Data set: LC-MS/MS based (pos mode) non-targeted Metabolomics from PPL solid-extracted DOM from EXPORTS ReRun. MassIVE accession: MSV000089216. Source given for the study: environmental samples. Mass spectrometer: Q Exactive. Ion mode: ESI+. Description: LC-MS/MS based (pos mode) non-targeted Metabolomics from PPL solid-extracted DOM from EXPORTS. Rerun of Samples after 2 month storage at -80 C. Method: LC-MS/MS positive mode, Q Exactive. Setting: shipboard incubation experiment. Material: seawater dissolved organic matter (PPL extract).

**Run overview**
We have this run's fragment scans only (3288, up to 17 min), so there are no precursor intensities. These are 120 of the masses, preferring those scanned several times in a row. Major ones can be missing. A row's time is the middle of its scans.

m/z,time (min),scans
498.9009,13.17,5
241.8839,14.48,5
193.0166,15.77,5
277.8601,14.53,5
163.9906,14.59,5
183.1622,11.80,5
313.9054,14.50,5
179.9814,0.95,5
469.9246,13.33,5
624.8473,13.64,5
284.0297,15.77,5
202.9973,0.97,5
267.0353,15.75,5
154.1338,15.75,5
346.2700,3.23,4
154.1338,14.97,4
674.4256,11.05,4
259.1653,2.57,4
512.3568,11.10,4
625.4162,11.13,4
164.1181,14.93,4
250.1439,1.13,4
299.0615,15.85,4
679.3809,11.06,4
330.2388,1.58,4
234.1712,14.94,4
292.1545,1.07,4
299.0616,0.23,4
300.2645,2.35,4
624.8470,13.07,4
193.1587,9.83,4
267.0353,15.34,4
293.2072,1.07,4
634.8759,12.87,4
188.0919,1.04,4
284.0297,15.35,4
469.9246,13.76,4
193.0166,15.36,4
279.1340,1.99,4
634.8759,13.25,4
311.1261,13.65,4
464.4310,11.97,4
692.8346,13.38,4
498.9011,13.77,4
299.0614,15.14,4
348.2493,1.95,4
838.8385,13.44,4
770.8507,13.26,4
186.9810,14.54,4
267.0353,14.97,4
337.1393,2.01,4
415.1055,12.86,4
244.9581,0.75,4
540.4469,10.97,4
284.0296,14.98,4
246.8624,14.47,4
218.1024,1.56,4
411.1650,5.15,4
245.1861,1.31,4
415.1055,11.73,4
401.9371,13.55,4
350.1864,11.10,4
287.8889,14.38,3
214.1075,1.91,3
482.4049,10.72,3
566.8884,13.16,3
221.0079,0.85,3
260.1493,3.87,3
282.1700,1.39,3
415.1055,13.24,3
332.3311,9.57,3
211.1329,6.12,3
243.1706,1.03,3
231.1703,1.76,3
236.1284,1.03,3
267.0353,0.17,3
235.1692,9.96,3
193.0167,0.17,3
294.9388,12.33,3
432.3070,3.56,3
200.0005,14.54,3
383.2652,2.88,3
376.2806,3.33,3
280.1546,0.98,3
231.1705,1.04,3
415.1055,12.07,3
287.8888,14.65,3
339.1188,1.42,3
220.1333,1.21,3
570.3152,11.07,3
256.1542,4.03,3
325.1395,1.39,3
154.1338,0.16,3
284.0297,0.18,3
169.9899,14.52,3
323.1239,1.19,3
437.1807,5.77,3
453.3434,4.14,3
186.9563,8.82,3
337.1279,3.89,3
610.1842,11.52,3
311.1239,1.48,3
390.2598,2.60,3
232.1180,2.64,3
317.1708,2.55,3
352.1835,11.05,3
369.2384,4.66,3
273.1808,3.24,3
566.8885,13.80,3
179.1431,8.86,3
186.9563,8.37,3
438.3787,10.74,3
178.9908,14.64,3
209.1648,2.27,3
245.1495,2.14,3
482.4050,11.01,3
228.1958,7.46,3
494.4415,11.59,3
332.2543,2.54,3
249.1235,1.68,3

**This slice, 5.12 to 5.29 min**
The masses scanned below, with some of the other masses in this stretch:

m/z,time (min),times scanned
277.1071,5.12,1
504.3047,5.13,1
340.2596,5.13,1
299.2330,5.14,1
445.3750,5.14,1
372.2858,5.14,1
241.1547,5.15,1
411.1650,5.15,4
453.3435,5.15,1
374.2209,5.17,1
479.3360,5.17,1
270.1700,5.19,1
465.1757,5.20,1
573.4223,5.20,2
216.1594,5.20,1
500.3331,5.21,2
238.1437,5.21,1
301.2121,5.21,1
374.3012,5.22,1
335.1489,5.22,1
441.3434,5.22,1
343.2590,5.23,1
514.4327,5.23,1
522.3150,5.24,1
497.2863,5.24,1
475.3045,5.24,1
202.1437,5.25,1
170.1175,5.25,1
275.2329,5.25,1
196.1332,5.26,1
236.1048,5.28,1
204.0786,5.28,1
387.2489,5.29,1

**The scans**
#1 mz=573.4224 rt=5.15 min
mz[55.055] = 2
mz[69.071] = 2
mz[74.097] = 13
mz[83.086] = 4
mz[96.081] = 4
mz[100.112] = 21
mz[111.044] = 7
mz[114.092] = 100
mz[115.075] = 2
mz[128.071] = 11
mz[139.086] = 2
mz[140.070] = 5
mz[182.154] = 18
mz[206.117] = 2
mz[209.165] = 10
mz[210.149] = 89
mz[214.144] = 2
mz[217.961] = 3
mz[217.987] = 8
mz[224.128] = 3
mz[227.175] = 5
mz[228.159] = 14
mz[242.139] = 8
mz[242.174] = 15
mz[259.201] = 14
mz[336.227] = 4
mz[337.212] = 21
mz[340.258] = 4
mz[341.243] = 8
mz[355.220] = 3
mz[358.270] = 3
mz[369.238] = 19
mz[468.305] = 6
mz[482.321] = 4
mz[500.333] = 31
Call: Ion C29H57N4O7+, likely [M+NH4]+ of C29H53N3O7; structure open. Confidence 0.75.
Annotated peaks: m/z 74.097 C4H12N+; m/z 96.081 C6H10N+; m/z 100.112 C6H14N+; m/z 111.044 C6H7O2+; m/z 114.092 C6H12NO+; m/z 128.071 C6H10NO2+; m/z 140.070 C7H10NO2+; m/z 182.154 C11H20NO+; m/z 209.165 C12H21N2O+; m/z 210.149 C12H20NO2+; m/z 228.159 C12H22NO3+; m/z 242.139 C12H20NO4+; m/z 259.201 C13H27N2O3+

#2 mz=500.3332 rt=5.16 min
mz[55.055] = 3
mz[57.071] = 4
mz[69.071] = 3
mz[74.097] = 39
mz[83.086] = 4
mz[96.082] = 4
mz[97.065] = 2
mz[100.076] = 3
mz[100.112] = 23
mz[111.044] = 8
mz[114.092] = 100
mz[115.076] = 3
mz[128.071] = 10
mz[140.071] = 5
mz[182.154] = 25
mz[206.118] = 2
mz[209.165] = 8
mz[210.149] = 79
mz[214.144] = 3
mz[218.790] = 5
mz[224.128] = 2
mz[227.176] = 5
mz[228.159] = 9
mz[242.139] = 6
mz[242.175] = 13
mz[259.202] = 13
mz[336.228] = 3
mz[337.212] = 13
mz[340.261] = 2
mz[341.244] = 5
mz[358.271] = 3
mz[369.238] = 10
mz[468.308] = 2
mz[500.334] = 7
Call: Ion C25H46N3O7+, likely [M+H]+ of C25H45N3O7; structure open. Confidence 0.98. Likely class: Fatty Acyls.
Annotated peaks: m/z 57.071 C4H9+; m/z 74.097 C4H12N+; m/z 100.112 C6H14N+; m/z 111.044 C6H7O2+; m/z 114.092 C6H12NO+; m/z 128.071 C6H10NO2+; m/z 140.071 C7H10NO2+; m/z 182.154 C11H20NO+; m/z 209.165 C12H21N2O+; m/z 210.149 C12H20NO2+; m/z 227.176 C12H23N2O2+; m/z 228.159 C12H22NO3+; m/z 242.139 C12H20NO4+; m/z 242.175 C13H24NO3+; m/z 259.202 C13H27N2O3+; m/z 337.212 C18H29N2O4+; m/z 341.244 C18H33N2O4+; m/z 369.238 C19H33N2O5+; m/z 500.334 C25H46N3O7+ precursor

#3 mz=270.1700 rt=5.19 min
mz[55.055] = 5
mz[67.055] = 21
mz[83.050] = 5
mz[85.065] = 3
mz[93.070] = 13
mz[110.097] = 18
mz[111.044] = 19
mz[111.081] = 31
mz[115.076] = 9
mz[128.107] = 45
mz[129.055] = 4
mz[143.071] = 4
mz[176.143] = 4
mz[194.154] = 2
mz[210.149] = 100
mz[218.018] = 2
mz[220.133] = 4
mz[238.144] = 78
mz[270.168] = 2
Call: Ion C14H24NO4+, likely [M+H]+ of C14H23NO4; structure open. Confidence 0.76.
Annotated peaks: m/z 55.055 C4H7+; m/z 67.055 C5H7+; m/z 83.050 C5H7O+; m/z 93.070 C7H9+; m/z 110.097 C7H12N+; m/z 111.044 C6H7O2+; m/z 111.081 C7H11O+; m/z 115.076 C6H11O2+; m/z 128.107 C7H14NO+; m/z 129.055 C6H9O3+; m/z 210.149 C12H20NO2+; m/z 238.144 C13H20NO3+; m/z 270.168 C14H24NO4+ precursor

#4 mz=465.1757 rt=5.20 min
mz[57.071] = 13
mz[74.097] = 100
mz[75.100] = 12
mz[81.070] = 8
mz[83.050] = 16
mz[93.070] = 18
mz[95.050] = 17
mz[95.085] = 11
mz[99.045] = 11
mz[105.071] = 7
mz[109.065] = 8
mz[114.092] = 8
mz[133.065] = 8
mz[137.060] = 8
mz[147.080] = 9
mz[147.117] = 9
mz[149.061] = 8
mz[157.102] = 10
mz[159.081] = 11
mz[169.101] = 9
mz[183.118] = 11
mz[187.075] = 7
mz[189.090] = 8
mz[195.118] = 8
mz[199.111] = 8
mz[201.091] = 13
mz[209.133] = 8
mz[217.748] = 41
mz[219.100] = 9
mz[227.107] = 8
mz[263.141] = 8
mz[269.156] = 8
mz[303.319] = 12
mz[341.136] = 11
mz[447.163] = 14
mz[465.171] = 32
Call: Ion formula probably C23H29O10+.

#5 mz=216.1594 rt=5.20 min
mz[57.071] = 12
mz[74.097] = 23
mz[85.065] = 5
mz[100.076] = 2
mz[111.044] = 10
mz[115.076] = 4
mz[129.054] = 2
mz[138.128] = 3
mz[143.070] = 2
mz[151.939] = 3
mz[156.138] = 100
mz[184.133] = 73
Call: The ion is C11H22NO3+. Confidence 1.00. Likely class: Fatty Acyls.
Annotated peaks: m/z 57.071 C4H9+; m/z 74.097 C4H12N+; m/z 85.065 C5H9O+; m/z 111.044 C6H7O2+; m/z 115.076 C6H11O2+; m/z 156.138 C9H18NO+; m/z 184.133 C10H18NO2+

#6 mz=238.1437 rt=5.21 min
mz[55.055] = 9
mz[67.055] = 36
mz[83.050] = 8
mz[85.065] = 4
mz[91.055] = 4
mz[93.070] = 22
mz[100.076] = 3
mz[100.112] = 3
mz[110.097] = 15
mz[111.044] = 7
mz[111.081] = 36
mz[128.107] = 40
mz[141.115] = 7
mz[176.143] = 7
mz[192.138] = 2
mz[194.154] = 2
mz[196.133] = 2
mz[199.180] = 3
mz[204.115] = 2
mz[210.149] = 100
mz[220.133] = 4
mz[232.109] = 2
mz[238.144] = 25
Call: The ion is C13H20NO3+. Confidence 0.99.
Annotated peaks: m/z 55.055 C4H7+; m/z 67.055 C5H7+; m/z 83.050 C5H7O+; m/z 85.065 C5H9O+; m/z 93.070 C7H9+; m/z 110.097 C7H12N+; m/z 111.044 C6H7O2+; m/z 111.081 C7H11O+; m/z 128.107 C7H14NO+; m/z 176.143 C12H18N+; m/z 210.149 C12H20NO2+; m/z 220.133 C13H18NO2+; m/z 238.144 C13H20NO3+ precursor

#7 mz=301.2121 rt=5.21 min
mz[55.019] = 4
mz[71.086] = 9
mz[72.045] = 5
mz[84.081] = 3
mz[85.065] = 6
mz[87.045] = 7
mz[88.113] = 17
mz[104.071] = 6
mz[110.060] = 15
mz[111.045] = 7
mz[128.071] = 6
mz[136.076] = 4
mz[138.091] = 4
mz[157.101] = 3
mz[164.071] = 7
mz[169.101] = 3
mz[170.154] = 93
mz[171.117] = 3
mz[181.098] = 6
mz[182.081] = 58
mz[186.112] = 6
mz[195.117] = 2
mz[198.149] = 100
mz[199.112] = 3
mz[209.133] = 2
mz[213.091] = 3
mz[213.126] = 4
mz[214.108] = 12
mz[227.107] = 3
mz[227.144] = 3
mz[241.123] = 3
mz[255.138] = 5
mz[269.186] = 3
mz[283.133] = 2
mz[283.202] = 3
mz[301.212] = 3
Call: The ion is C15H29N2O4+. Confidence 1.00. Likely class: Carboxylic acids and derivatives.
Annotated peaks: m/z 71.086 C5H11+; m/z 72.045 C3H6NO+; m/z 85.065 C5H9O+; m/z 87.045 C4H7O2+; m/z 88.113 C5H14N+; m/z 104.071 C4H10NO2+; m/z 110.060 C6H8NO+; m/z 111.045 C6H7O2+; m/z 128.071 C6H10NO2+; m/z 136.076 C8H10NO+; m/z 164.071 C9H10NO2+; m/z 170.154 C10H20NO+; m/z 186.112 C9H16NO3+; m/z 198.149 C11H20NO2+; m/z 214.108 C10H16NO4+; m/z 301.212 C15H29N2O4+ precursor

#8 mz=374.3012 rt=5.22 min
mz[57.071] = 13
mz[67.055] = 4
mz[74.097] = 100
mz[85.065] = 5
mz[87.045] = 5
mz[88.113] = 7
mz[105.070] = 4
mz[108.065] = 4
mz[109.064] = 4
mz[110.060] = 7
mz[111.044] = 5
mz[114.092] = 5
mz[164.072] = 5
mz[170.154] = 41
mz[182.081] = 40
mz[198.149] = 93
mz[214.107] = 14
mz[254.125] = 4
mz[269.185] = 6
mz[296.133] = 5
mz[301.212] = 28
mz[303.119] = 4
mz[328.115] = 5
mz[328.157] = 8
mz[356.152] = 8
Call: By mass alone: 170.154 C10H20NO+, 111.044 C6H7O2+, 110.060 C6H8NO+, 88.113 C5H14N+, 74.097 C4H12N+. Tentative formulas, best first: C19H40N3O4+, score 0.09.

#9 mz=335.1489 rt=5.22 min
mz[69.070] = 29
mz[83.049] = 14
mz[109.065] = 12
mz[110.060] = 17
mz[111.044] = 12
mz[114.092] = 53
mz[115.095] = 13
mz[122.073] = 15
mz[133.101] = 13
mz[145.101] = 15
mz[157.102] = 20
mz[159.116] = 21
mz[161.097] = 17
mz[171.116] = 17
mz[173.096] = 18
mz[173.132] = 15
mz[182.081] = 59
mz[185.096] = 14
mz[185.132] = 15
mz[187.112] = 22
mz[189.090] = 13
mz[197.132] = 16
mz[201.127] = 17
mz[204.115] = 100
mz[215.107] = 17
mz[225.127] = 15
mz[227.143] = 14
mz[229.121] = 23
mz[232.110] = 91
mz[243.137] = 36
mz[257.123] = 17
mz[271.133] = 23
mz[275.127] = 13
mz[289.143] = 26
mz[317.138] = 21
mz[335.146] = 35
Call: Ion C18H23O6+, likely [M+H]+ of C18H22O6; structure open. Confidence 0.83.
Annotated peaks: m/z 69.070 C5H9+; m/z 83.049 C5H7O+; m/z 109.065 C7H9O+; m/z 111.044 C6H7O2+; m/z 122.073 C8H10O+•; m/z 133.101 C10H13+; m/z 145.101 C11H13+; m/z 157.102 C12H13+; m/z 159.116 C12H15+; m/z 161.097 C11H13O+; m/z 171.116 C13H15+; m/z 173.096 C12H13O+; m/z 173.132 C13H17+; m/z 185.096 C13H13O+; m/z 185.132 C14H17+; m/z 187.112 C13H15O+; m/z 204.115 C13H16O2+•; m/z 215.107 C14H15O2+; m/z 227.143 C16H19O+; m/z 232.110 C14H16O3+•; m/z 317.138 C18H21O5+; m/z 335.146 C18H23O6+ precursor

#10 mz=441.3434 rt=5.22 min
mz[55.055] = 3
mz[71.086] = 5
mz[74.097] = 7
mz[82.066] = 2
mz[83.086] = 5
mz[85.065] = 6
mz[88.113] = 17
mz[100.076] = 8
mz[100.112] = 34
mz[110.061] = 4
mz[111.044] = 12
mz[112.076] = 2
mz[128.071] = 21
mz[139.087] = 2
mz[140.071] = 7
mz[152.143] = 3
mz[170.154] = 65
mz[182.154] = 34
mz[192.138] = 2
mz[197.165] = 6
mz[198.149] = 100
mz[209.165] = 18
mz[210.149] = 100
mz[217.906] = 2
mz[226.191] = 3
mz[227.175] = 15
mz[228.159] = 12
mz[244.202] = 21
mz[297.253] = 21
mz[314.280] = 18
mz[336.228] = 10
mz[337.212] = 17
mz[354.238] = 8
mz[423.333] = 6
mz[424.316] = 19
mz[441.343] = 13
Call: Ion C23H45N4O4+, likely [M+H]+ of C23H44N4O4; structure open. Confidence 0.98.
Annotated peaks: m/z 71.086 C5H11+; m/z 74.097 C4H12N+; m/z 83.086 C6H11+; m/z 85.065 C5H9O+; m/z 88.113 C5H14N+; m/z 100.076 C5H10NO+; m/z 100.112 C6H14N+; m/z 110.061 C6H8NO+; m/z 111.044 C6H7O2+; m/z 128.071 C6H10NO2+; m/z 140.071 C7H10NO2+; m/z 170.154 C10H20NO+; m/z 182.154 C11H20NO+; m/z 197.165 C11H21N2O+; m/z 198.149 C11H20NO2+; m/z 209.165 C12H21N2O+; m/z 210.149 C12H20NO2+; m/z 227.175 C12H23N2O2+; m/z 228.159 C12H22NO3+; m/z 244.202 C12H26N3O2+; m/z 297.253 C17H33N2O2+; m/z 441.343 C23H45N4O4+ precursor

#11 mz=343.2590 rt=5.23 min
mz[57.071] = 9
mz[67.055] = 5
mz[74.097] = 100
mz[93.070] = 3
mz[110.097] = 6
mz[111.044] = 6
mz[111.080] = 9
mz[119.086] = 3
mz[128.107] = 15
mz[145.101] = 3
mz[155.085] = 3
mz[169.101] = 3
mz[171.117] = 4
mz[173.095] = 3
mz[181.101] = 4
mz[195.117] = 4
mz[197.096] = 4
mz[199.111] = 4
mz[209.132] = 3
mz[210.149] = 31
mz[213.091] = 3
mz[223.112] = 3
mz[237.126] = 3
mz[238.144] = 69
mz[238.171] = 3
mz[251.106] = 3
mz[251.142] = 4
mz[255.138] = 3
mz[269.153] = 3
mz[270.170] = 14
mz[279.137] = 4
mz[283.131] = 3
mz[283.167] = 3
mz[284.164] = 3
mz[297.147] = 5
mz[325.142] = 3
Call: Ion formula probably C18H35N2O4+. Confidence 0.51.
Annotated peaks: m/z 57.071 C4H9+; m/z 67.055 C5H7+; m/z 74.097 C4H12N+; m/z 110.097 C7H12N+; m/z 111.044 C6H7O2+; m/z 111.080 C7H11O+; m/z 128.107 C7H14NO+; m/z 210.149 C12H20NO2+

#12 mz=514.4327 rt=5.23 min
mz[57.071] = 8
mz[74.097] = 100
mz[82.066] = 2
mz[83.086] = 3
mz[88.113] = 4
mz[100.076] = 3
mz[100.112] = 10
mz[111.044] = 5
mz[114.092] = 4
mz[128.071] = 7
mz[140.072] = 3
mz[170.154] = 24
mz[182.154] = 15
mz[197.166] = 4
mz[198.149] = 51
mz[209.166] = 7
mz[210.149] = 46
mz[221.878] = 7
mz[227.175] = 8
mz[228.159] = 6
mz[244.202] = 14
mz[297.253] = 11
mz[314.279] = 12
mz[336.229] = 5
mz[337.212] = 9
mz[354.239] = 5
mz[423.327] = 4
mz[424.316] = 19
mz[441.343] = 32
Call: By mass alone: 170.154 C10H20NO+, 128.071 C6H10NO2+, 111.044 C6H7O2+, 100.112 C6H14N+, 74.097 C4H12N+.

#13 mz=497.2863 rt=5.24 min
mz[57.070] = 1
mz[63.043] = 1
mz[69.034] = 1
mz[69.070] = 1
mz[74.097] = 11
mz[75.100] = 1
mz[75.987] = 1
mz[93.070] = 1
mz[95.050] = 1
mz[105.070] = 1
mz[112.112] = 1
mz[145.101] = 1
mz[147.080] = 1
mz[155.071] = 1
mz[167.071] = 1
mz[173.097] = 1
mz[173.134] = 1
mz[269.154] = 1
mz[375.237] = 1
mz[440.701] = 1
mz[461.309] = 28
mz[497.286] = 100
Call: Ion formula probably C25H41N2O8+. Another ion of the same compound would help confirm this.

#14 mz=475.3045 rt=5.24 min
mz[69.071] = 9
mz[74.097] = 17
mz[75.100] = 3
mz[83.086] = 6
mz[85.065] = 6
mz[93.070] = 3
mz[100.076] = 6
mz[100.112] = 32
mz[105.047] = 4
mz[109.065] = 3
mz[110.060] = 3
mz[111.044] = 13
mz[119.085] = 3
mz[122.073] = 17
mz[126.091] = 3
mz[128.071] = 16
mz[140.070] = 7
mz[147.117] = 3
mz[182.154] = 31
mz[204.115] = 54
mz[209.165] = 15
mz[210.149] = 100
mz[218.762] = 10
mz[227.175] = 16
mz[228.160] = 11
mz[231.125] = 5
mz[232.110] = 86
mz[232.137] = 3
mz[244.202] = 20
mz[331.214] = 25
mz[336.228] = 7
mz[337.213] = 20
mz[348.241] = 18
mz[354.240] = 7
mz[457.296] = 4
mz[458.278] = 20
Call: By mass alone: 128.071 C6H10NO2+, 111.044 C6H7O2+, 100.112 C6H14N+, 100.076 C5H10NO+, 85.065 C5H9O+, 83.086 C6H11+, 74.097 C4H12N+. Tentative formulas, best first: C27H40N4NaO2+, score 0.29.

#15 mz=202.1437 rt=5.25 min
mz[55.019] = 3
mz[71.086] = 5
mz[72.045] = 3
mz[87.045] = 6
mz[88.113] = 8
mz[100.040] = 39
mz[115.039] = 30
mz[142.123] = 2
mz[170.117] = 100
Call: Ion C10H20NO3+, likely [M+H]+ of C10H19NO3; structure open. Confidence 0.99. Likely class: Fatty Acyls.
Ranked candidates for C10H19NO3 [M+H]+: methyl 4-(3-methylbutylamino)-4-oxobutanoate, COC(=O)CCC(=O)NCCC(C)C (0.14); methyl 4-oxo-4-(pentylamino)butanoate, CCCCCNC(=O)CCC(=O)OC (0.12); not listed (0.74)
Annotated peaks: m/z 71.086 C5H11+; m/z 87.045 C4H7O2+; m/z 88.113 C5H14N+; m/z 100.040 C4H6NO2+; m/z 115.039 C5H7O3+; m/z 170.117 C9H16NO2+

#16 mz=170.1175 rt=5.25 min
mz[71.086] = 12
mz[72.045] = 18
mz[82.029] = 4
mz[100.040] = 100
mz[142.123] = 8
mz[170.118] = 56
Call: The ion is C9H16NO2+. May be an in-source fragment. Confidence 1.00.
Annotated peaks: m/z 71.086 C5H11+; m/z 72.045 C3H6NO+; m/z 82.029 C4H4NO+; m/z 100.040 C4H6NO2+; m/z 142.123 C8H16NO+; m/z 170.118 C9H16NO2+ precursor

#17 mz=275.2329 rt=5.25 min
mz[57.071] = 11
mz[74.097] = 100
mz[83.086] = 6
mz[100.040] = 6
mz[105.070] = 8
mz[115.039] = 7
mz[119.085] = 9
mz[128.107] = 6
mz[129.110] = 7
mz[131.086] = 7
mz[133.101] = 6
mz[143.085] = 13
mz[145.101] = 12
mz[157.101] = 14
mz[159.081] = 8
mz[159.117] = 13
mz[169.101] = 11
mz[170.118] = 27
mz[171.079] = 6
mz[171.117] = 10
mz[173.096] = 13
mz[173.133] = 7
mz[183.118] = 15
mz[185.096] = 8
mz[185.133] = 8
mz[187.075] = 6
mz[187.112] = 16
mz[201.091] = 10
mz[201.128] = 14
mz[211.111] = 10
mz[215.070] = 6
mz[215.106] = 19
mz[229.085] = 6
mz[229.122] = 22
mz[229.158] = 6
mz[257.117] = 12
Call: The ion is C14H31N2O3+. Another ion of the same compound would help confirm this. Much of the strong signal is not assigned to this ion.

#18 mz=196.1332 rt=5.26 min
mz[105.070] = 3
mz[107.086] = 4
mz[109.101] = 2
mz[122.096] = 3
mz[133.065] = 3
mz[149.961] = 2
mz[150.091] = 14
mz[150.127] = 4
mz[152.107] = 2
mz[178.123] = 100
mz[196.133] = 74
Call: The ion is C11H18NO2+. Confidence 1.00.
Annotated peaks: m/z 150.091 C9H12NO+; m/z 150.127 C10H16N+; m/z 178.123 C11H16NO+; m/z 196.133 C11H18NO2+ precursor

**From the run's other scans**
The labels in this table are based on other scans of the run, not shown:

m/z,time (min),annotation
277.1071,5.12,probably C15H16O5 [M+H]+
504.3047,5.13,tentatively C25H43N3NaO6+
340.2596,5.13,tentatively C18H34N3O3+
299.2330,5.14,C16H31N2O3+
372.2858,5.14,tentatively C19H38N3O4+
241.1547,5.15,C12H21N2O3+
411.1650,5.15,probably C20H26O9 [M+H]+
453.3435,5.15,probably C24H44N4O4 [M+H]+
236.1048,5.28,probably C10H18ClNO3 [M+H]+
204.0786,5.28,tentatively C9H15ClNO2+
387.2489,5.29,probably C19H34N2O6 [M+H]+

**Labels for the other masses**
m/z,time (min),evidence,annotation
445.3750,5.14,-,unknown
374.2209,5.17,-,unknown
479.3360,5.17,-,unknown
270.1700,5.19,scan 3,probably C14H23NO4 [M+H]+
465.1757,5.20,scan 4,tentatively C23H29O10+
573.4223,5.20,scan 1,probably C29H53N3O7 [M+NH4]+
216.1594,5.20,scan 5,C11H22NO3+
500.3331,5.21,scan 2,probably C25H45N3O7 [M+H]+
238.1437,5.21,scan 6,C13H20NO3+
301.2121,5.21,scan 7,C15H29N2O4+
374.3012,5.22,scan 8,unknown
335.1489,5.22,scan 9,probably C18H22O6 [M+H]+
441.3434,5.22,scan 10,probably C23H44N4O4 [M+H]+
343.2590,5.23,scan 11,tentatively C18H35N2O4+
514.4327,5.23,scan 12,unknown
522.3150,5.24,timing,probably [M+Na]+ of the molecule that gives 500.3331 (C25H45N3O7)
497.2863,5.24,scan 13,tentatively C25H41N2O8+
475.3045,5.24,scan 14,unknown
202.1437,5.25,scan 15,probably C10H19NO3 [M+H]+
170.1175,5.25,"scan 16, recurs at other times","C9H16NO2+ (perhaps background, or a peak's tail)"
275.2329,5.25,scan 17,probably C14H31N2O3+ (the spectrum may be mixed)
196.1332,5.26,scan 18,C11H18NO2+

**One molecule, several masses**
- At 5.21 min, 2 masses probably come from one molecule, C25H45N3O7: 500.3331 [M+H]+ and 522.3150 [M+Na]+.